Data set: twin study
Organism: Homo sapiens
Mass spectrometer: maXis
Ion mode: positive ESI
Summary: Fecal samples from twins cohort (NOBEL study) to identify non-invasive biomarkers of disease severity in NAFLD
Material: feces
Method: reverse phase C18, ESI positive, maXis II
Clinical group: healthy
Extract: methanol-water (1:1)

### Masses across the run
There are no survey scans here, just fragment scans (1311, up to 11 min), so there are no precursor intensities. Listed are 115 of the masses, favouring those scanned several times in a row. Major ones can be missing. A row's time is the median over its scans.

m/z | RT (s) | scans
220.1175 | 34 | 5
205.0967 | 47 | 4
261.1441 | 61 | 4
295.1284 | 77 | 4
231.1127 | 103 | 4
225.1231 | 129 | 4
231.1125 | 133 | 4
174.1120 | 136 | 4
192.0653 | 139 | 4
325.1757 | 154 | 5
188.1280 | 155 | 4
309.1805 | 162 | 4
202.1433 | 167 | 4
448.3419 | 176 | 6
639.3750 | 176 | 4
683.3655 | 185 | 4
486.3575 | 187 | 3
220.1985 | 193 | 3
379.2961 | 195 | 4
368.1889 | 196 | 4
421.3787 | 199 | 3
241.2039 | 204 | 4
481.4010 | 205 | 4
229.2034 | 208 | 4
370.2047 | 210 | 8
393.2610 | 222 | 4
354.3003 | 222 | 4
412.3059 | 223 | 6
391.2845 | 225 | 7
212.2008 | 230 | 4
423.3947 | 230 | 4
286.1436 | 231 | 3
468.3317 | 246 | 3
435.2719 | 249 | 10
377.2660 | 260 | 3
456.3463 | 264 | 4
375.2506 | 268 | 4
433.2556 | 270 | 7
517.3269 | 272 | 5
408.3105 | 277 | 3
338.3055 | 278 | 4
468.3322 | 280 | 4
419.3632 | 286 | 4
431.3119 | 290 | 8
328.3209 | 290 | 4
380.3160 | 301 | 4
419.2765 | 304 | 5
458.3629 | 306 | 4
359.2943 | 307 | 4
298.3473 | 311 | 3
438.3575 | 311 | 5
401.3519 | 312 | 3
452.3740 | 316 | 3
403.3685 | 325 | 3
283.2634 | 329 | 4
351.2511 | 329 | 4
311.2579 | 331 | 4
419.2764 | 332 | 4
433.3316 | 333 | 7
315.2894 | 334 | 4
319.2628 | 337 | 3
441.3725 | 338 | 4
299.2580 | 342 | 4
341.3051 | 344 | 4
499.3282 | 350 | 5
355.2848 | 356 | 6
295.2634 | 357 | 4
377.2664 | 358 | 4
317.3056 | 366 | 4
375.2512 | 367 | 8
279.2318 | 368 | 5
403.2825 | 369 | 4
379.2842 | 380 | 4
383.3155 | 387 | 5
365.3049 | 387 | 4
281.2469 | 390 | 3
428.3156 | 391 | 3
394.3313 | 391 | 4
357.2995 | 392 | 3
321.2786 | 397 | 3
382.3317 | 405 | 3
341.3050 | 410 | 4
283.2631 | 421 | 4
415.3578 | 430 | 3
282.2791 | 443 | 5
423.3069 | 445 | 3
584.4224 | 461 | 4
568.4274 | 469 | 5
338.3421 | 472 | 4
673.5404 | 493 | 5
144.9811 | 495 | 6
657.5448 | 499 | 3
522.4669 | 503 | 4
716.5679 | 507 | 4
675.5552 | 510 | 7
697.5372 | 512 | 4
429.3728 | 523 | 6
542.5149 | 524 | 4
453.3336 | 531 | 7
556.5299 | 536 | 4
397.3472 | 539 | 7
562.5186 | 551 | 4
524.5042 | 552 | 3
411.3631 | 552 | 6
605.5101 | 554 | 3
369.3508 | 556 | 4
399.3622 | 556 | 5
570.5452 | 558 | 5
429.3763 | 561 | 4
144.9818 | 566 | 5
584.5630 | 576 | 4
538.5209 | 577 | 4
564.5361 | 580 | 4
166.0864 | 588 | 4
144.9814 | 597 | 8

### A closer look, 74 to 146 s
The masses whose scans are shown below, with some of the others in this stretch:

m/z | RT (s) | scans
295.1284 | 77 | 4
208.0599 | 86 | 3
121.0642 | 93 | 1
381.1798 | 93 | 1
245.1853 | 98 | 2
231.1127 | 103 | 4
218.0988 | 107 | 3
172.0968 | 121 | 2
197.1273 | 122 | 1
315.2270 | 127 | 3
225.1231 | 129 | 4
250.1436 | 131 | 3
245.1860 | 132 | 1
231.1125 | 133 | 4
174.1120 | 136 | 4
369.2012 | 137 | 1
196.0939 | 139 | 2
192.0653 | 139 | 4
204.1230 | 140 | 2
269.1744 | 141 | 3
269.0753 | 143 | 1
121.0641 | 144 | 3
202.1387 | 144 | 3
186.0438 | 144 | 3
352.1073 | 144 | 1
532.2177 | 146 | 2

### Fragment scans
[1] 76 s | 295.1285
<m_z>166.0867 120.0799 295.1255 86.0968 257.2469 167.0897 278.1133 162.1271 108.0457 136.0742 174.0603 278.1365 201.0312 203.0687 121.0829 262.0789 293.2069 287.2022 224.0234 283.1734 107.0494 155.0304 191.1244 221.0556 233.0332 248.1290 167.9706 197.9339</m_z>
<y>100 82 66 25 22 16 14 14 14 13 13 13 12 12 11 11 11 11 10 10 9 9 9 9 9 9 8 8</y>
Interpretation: Likely formula C14H18N2O5 ([M+H]+, ion C14H19N2O5+). Likely class: Carboxylic acids and derivatives.
Annotated peaks:
- 86.0968 C5H12N+
- 107.0494 C7H7O+ (loss of C7H12N2O4)
- 120.0799 C8H10N+ (loss of C6H9NO5)
- 136.0742 C8H10NO+ (loss of C6H9NO4)
- 162.1271 C11H16N+ (loss of C3H3NO5)
- 166.0867 C9H12NO2+ (loss of C5H7NO3)
- 203.0687 C12H11O3+ (loss of C2H8N2O2)
- 221.0556 C10H9N2O4+ (loss of C4H10O)
- 295.1255 C14H19N2O5+ (precursor)
Structure candidates for C14H18N2O5 [M+H]+, most likely first:
- Glutamylphenylalanine, NC(CCC(=O)NC(Cc1ccccc1)C(=O)O)C(=O)O 0.36
- CC(=O)NC(CO)C(=O)NC(Cc1ccccc1)C(=O)O 0.07
- Gaburedin A, O=C(O)CCCNC(=O)NC(Cc1ccccc1)C(=O)O 0.04
- other 0.53

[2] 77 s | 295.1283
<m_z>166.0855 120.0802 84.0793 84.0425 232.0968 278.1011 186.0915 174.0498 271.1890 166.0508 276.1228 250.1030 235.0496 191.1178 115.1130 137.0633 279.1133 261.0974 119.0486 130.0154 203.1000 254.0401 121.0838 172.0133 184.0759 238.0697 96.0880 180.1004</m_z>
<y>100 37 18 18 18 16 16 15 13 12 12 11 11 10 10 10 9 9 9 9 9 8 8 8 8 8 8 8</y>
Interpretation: Neutral losses: NH3 to 278.1011, C5H7NO3 to 166.0855. Candidate ion formulas, none certain: C14H19N2O5+ 0.86. Top candidate: [M+H]+ of C14H18N2O5. Assuming C14H19N2O5+: fragment formulas: 278.1011 C14H16NO5+, 238.0697 C11H12NO5+, 232.0968 C13H14NO3+, 191.1178 C11H15N2O+, 186.0915 C12H12NO+, 184.0759 C12H10NO+, 180.1004 C10H14NO2+, 166.0855 C9H12NO2+, 120.0802 C8H10N+, 119.0486 C8H7O+, 84.0793 C5H10N+. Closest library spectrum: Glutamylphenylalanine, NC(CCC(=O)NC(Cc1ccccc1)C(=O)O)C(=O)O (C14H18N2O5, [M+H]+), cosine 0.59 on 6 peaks; too weak to name it.

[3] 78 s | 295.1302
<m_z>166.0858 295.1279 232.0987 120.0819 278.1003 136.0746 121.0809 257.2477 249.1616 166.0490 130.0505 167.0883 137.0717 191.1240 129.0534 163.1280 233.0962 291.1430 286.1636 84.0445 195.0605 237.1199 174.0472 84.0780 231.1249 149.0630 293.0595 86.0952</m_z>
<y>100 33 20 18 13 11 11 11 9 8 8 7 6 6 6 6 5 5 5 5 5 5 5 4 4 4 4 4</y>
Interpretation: [M+H]+ of C14H18N2O5; best candidate, uncertain: Glutamylphenylalanine, NC(CCC(=O)NC(Cc1ccccc1)C(=O)O)C(=O)O. Likely class: Carboxylic acids and derivatives.
Annotated peaks:
- 84.0445 C4H6NO+
- 129.0534 C6H9O3+ (loss of C8H10N2O2)
- 136.0746 C8H10NO+ (loss of C6H9NO4)
- 166.0490 C8H8NO3+ (loss of C6H11NO2)
- 166.0858 C9H12NO2+ (loss of C5H7NO3)
- 278.1003 C14H16NO5+ (loss of NH3)
- 295.1279 C14H19N2O5+ (precursor)
Structure candidates for C14H18N2O5 [M+H]+, most likely first:
- Glutamylphenylalanine, NC(CCC(=O)NC(Cc1ccccc1)C(=O)O)C(=O)O 0.56
- other 0.44

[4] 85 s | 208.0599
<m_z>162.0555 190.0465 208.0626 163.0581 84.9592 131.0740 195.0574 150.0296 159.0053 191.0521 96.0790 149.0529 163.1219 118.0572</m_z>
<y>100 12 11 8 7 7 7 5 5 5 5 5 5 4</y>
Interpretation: Ion formula C10H10NO4+; adduct and structure open. A better scan would help confirm this.

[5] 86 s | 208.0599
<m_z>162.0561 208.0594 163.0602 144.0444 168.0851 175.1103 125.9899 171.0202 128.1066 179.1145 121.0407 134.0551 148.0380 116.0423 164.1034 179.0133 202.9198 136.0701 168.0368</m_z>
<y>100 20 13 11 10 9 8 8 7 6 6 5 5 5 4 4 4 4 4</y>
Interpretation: Ion formula C10H10NO4+; adduct and structure open. A better scan would help confirm this.

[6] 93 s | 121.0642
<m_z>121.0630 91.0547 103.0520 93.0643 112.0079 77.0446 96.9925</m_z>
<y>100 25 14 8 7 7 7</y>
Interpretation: Ion formula C8H9O+; adduct and structure open. A better scan would help confirm this.

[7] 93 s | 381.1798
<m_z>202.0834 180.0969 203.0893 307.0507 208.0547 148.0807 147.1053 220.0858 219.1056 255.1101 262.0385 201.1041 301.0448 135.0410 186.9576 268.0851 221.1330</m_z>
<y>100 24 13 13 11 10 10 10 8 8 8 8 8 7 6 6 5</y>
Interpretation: Best ion formula, uncertain: C22H25N2O4+. A better scan would help confirm this. Much of the strong signal is not assigned to this ion.

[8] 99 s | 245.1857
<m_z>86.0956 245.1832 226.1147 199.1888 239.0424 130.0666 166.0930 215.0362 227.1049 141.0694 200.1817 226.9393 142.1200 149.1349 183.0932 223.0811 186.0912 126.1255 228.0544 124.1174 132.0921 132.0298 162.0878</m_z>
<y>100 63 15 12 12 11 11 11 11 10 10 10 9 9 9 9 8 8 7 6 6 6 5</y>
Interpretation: Ion formula C12H25N2O3+; adduct and structure open. A better scan would help confirm this.

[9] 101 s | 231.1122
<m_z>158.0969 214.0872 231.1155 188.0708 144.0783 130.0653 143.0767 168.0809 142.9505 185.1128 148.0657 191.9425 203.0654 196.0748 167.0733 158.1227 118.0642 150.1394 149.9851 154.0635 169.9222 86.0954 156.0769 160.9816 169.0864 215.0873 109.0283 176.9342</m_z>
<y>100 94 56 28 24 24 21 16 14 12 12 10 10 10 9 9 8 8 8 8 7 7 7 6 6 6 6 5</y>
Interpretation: Small ions: 158.0969 C11H12N+, 130.0653 C9H8N+, 118.0642 C8H8N+.

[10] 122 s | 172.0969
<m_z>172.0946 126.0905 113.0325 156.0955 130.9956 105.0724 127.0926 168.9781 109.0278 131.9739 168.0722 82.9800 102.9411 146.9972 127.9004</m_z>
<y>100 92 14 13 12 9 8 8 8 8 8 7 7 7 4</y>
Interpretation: Likely formula C8H13NO3 ([M+H]+, ion C8H14NO3+).
Annotated peaks:
- 109.0278 C6H5O2+
- 126.0905 C7H12NO+ (loss of CH2O2)
- 172.0946 C8H14NO3+ (precursor)
Structure candidates for C8H13NO3 [M+H]+, most likely first:
- Levetiracetam acid, CCC(C(=O)O)N1CCCC1=O 0.30
- other 0.70

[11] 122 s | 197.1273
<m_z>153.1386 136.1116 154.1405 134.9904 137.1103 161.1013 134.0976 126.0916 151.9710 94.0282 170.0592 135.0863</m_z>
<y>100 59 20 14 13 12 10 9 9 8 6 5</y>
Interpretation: Best ion formula, uncertain: C10H17N2O2+. A better scan would help confirm this.
Annotated peaks:
- 94.0282 C5H4NO+ (loss of C5H13NO)
- 126.0916 C7H12NO+ (loss of C3H5NO)
- 136.1116 C9H14N+ (loss of CH3NO2)
- 153.1386 C9H17N2+ (loss of CO2)

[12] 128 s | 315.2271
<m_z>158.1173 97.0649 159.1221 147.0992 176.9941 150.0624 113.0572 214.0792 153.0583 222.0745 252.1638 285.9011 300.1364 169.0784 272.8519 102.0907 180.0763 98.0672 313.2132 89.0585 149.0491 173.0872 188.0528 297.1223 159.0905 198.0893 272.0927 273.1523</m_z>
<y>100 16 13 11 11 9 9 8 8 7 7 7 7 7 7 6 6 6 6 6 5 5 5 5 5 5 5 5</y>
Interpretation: Best ion formula, uncertain: C16H31N2O4+.
Annotated peaks:
- 97.0649 C6H9O+
- 102.0907 C5H12NO+
- 158.1173 C8H16NO2+ (loss of C8H15NO2)
- 159.0905 C10H11N2+

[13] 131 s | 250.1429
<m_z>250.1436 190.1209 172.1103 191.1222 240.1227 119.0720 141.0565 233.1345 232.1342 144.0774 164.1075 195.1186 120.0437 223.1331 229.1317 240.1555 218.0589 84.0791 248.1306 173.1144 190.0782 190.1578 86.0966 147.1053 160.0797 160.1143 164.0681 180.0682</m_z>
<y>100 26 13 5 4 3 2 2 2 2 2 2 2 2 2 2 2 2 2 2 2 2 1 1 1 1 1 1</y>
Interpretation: Best ion formula, uncertain: C14H20NO3+.
Annotated peaks:
- 86.0966 C5H12N+ (loss of C9H8O3)
- 119.0720 C8H9N+•
- 120.0437 C7H6NO+ (loss of C7H14O2)
- 164.1075 C10H14NO+ (loss of C4H6O2)
- 172.1103 C12H14N+ (loss of C2H6O3)
- 190.1209 C12H16NO+ (loss of C2H4O2)
- 223.1331 C13H19O3+ (loss of HCN)
- 250.1436 C14H20NO3+ (precursor)

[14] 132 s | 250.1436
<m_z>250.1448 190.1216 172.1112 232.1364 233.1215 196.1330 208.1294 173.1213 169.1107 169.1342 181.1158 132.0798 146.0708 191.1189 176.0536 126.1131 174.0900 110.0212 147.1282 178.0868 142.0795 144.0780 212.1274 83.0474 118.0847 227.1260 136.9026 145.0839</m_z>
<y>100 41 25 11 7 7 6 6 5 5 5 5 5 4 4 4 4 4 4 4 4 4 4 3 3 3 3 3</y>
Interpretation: Ion formula C14H20NO3+; adduct and structure open.
Annotated peaks:
- 118.0847 C5H12NO2+ (loss of C9H8O)
- 132.0798 C9H10N+ (loss of C5H10O3)
- 146.0708 C10H10O+•
- 172.1112 C12H14N+ (loss of C2H6O3)
- 174.0900 C11H12NO+ (loss of C3H8O2)
- 178.0868 C10H12NO2+ (loss of C4H8O)
- 190.1216 C12H16NO+ (loss of C2H4O2)
- 196.1330 C11H18NO2+ (loss of C3H2O)
- 212.1274 C11H18NO3+ (loss of C3H2)
- 250.1448 C14H20NO3+ (precursor)

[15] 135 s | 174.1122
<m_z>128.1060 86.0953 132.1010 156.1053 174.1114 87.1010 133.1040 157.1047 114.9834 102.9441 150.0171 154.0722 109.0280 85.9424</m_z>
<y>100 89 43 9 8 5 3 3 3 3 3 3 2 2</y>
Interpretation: N-acetyl-l-leucine, C8H15NO3, [M+H]+, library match (level 2). SMILES CC(=O)NC(CC(C)C)C(=O)O The isomer N-Acetyl-D-allo-isoleucine (CCC(C)C(NC(C)=O)C(=O)O) fits about as well.
Annotated peaks:
- 86.0953 C5H12N+ (loss of C3H4O3)
- 128.1060 C7H14NO+ (loss of CH2O2)
- 132.1010 C6H14NO2+ (loss of C2H2O)
- 174.1114 C8H16NO3+ (precursor)

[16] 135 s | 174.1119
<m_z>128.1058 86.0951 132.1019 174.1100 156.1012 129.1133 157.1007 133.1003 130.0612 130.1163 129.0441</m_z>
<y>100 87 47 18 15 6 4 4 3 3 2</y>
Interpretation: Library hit: N-acetyl-l-leucine; C8H15NO3; [M+H]+; CC(=O)NC(CC(C)C)C(=O)O. No standard was run, so an isomer is possible.
Annotated peaks:
- 86.0951 C5H12N+ (loss of C3H4O3)
- 128.1058 C7H14NO+ (loss of CH2O2)
- 132.1019 C6H14NO2+ (loss of C2H2O)
- 156.1012 C8H14NO2+ (loss of H2O)
- 174.1100 C8H16NO3+ (precursor)

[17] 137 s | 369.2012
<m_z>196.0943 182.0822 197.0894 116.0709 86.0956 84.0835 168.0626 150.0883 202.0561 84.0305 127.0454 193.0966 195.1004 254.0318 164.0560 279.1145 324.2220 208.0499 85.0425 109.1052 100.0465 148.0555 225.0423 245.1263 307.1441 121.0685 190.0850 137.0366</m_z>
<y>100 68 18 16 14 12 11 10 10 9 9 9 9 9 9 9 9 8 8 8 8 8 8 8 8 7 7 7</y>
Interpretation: Elutes with scan 15, and together they fit one molecule, C8H15NO3, as [M+H]+ there and [2M+Na]+ here. Going by this scan only: Small ions: 116.0709 C5H10NO2+, 86.0956 C5H12N+.

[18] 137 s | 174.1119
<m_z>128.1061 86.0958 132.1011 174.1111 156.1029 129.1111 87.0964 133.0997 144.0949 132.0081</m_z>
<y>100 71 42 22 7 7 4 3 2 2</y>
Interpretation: [M+H]+, C8H15NO3, CC(=O)NC(CC(C)C)C(=O)O, N-acetyl-l-leucine [level 2] Could also be N-Acetyl-D-allo-isoleucine (CCC(C)C(NC(C)=O)C(=O)O).
Annotated peaks:
- 86.0958 C5H12N+ (loss of C3H4O3)
- 128.1061 C7H14NO+ (loss of CH2O2)
- 132.1011 C6H14NO2+ (loss of C2H2O)
- 174.1111 C8H16NO3+ (precursor)

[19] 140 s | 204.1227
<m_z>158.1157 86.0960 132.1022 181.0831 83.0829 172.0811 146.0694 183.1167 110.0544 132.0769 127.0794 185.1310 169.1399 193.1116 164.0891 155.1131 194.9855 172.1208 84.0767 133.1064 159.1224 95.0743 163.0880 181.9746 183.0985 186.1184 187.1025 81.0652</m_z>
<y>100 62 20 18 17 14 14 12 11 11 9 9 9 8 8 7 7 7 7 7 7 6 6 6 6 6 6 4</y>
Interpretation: Ion formula C9H18NO4+; adduct and structure open.

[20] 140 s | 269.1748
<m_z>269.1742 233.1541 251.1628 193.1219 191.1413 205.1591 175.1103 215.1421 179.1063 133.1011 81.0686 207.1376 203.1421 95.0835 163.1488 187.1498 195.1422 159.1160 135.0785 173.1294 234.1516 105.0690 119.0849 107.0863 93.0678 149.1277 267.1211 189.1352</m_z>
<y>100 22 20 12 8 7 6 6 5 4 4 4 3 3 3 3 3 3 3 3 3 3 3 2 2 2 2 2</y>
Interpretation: Likely formula C15H24O4 ([M+H]+, ion C15H25O4+).
Annotated peaks:
- 81.0686 C6H9+ (loss of C9H16O4)
- 105.0690 C8H9+ (loss of C7H16O4)
- 119.0849 C9H11+ (loss of C6H14O4)
- 133.1011 C10H13+ (loss of C5H12O4)
- 159.1160 C12H15+
- 175.1103 C12H15O+
- 179.1063 C11H15O2+ (loss of C4H10O2)
- 191.1413 C13H19O+ (loss of C2H6O3)
- 193.1219 C12H17O2+ (loss of C3H8O2)
- 203.1421 C14H19O+
- 205.1591 C14H21O+ (loss of CH2O2 + H2O)
- 207.1376 C13H19O2+ (loss of C2H6O2)
- 215.1421 C15H19O+ (loss of 3 H2O)
- 233.1541 C15H21O2+ (loss of 2 H2O)
- 251.1628 C15H23O3+ (loss of H2O)
- 269.1742 C15H25O4+ (precursor)
Structure candidates for C15H24O4 [M+H]+, most likely first:
- Deoxydihydro-artemisinin, CC1CCC2C(C)C(O)OC3OC4(C)CCC1C32O4 0.10
- CC1CCC2C(C)COC3OC4(C)CCC1C32OO4 0.03
- other 0.87

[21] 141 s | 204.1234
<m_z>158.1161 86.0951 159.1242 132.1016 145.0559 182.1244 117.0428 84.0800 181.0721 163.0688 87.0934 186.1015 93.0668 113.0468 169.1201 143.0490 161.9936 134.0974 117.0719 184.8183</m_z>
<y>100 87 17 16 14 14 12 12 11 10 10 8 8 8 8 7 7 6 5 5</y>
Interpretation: Ion formula C9H18NO4+; adduct and structure open. Likely class: Carboxylic acids and derivatives.
Annotated peaks:
- 84.0800 C5H10N+ (loss of C4H8O4)
- 86.0951 C5H12N+ (loss of C4H6O4)
- 132.1016 C6H14NO2+ (loss of C3H4O2)
- 158.1161 C8H16NO2+ (loss of CH2O2)

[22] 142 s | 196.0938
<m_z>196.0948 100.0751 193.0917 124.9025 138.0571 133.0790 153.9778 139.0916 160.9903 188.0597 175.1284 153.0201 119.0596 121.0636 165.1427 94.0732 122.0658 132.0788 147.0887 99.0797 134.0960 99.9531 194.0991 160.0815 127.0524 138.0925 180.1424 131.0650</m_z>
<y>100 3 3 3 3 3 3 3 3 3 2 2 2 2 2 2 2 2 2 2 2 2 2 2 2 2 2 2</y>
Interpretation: Elutes with scan 15, and the two masses fit one molecule, C8H15NO3, as [M+H]+ there and [M+Na]+ here. The ion is then C8H15NNaO3+.

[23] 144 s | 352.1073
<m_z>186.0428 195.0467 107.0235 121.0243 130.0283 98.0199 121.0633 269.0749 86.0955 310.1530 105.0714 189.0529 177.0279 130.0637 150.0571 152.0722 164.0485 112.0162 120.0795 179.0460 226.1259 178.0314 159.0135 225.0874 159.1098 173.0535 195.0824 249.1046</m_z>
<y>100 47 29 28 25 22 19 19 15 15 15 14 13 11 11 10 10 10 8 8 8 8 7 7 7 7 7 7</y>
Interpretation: Small ions: 86.0955 C5H12N+.

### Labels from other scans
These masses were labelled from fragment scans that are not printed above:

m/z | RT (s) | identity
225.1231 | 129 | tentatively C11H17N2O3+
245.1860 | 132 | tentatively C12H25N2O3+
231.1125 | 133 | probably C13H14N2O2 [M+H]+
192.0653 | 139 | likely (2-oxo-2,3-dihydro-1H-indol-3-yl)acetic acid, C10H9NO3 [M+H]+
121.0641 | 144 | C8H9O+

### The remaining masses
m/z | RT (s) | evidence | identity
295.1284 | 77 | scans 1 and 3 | tentatively Glutamylphenylalanine, C14H18N2O5 [M+H]+
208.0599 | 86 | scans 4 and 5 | probably C10H10NO4+
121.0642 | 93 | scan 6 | probably C8H9O+
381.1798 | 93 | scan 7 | tentatively C22H25N2O4+ (the spectrum may be mixed)
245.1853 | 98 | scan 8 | probably C12H25N2O3+
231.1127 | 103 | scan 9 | unknown
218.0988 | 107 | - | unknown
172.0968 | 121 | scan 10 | probably C8H13NO3 [M+H]+
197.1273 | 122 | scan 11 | tentatively C10H17N2O2+
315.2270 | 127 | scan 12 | tentatively C16H31N2O4+
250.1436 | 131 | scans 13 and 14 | tentatively C14H20NO3+
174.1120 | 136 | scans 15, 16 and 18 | putatively N-acetyl-l-leucine or an isomer, C8H15NO3 [M+H]+
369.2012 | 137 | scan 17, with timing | probably [2M+Na]+ of the molecule that gives 174.1120 (putatively N-acetyl-l-leucine or an isomer)
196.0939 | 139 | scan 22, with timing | probably [M+Na]+ of the molecule that gives 174.1120 (putatively N-acetyl-l-leucine or an isomer)
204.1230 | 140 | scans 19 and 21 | probably C9H18NO4+
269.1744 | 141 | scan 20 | probably C15H24O4 [M+H]+
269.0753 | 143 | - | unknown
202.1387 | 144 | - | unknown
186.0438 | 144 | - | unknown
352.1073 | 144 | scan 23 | unknown
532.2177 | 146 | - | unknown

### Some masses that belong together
- At 136 s, 3 masses probably come from one molecule, putatively N-acetyl-l-leucine or an isomer (C8H15NO3): 174.1120 [M+H]+, 196.0939 [M+Na]+ and 369.2012 [2M+Na]+.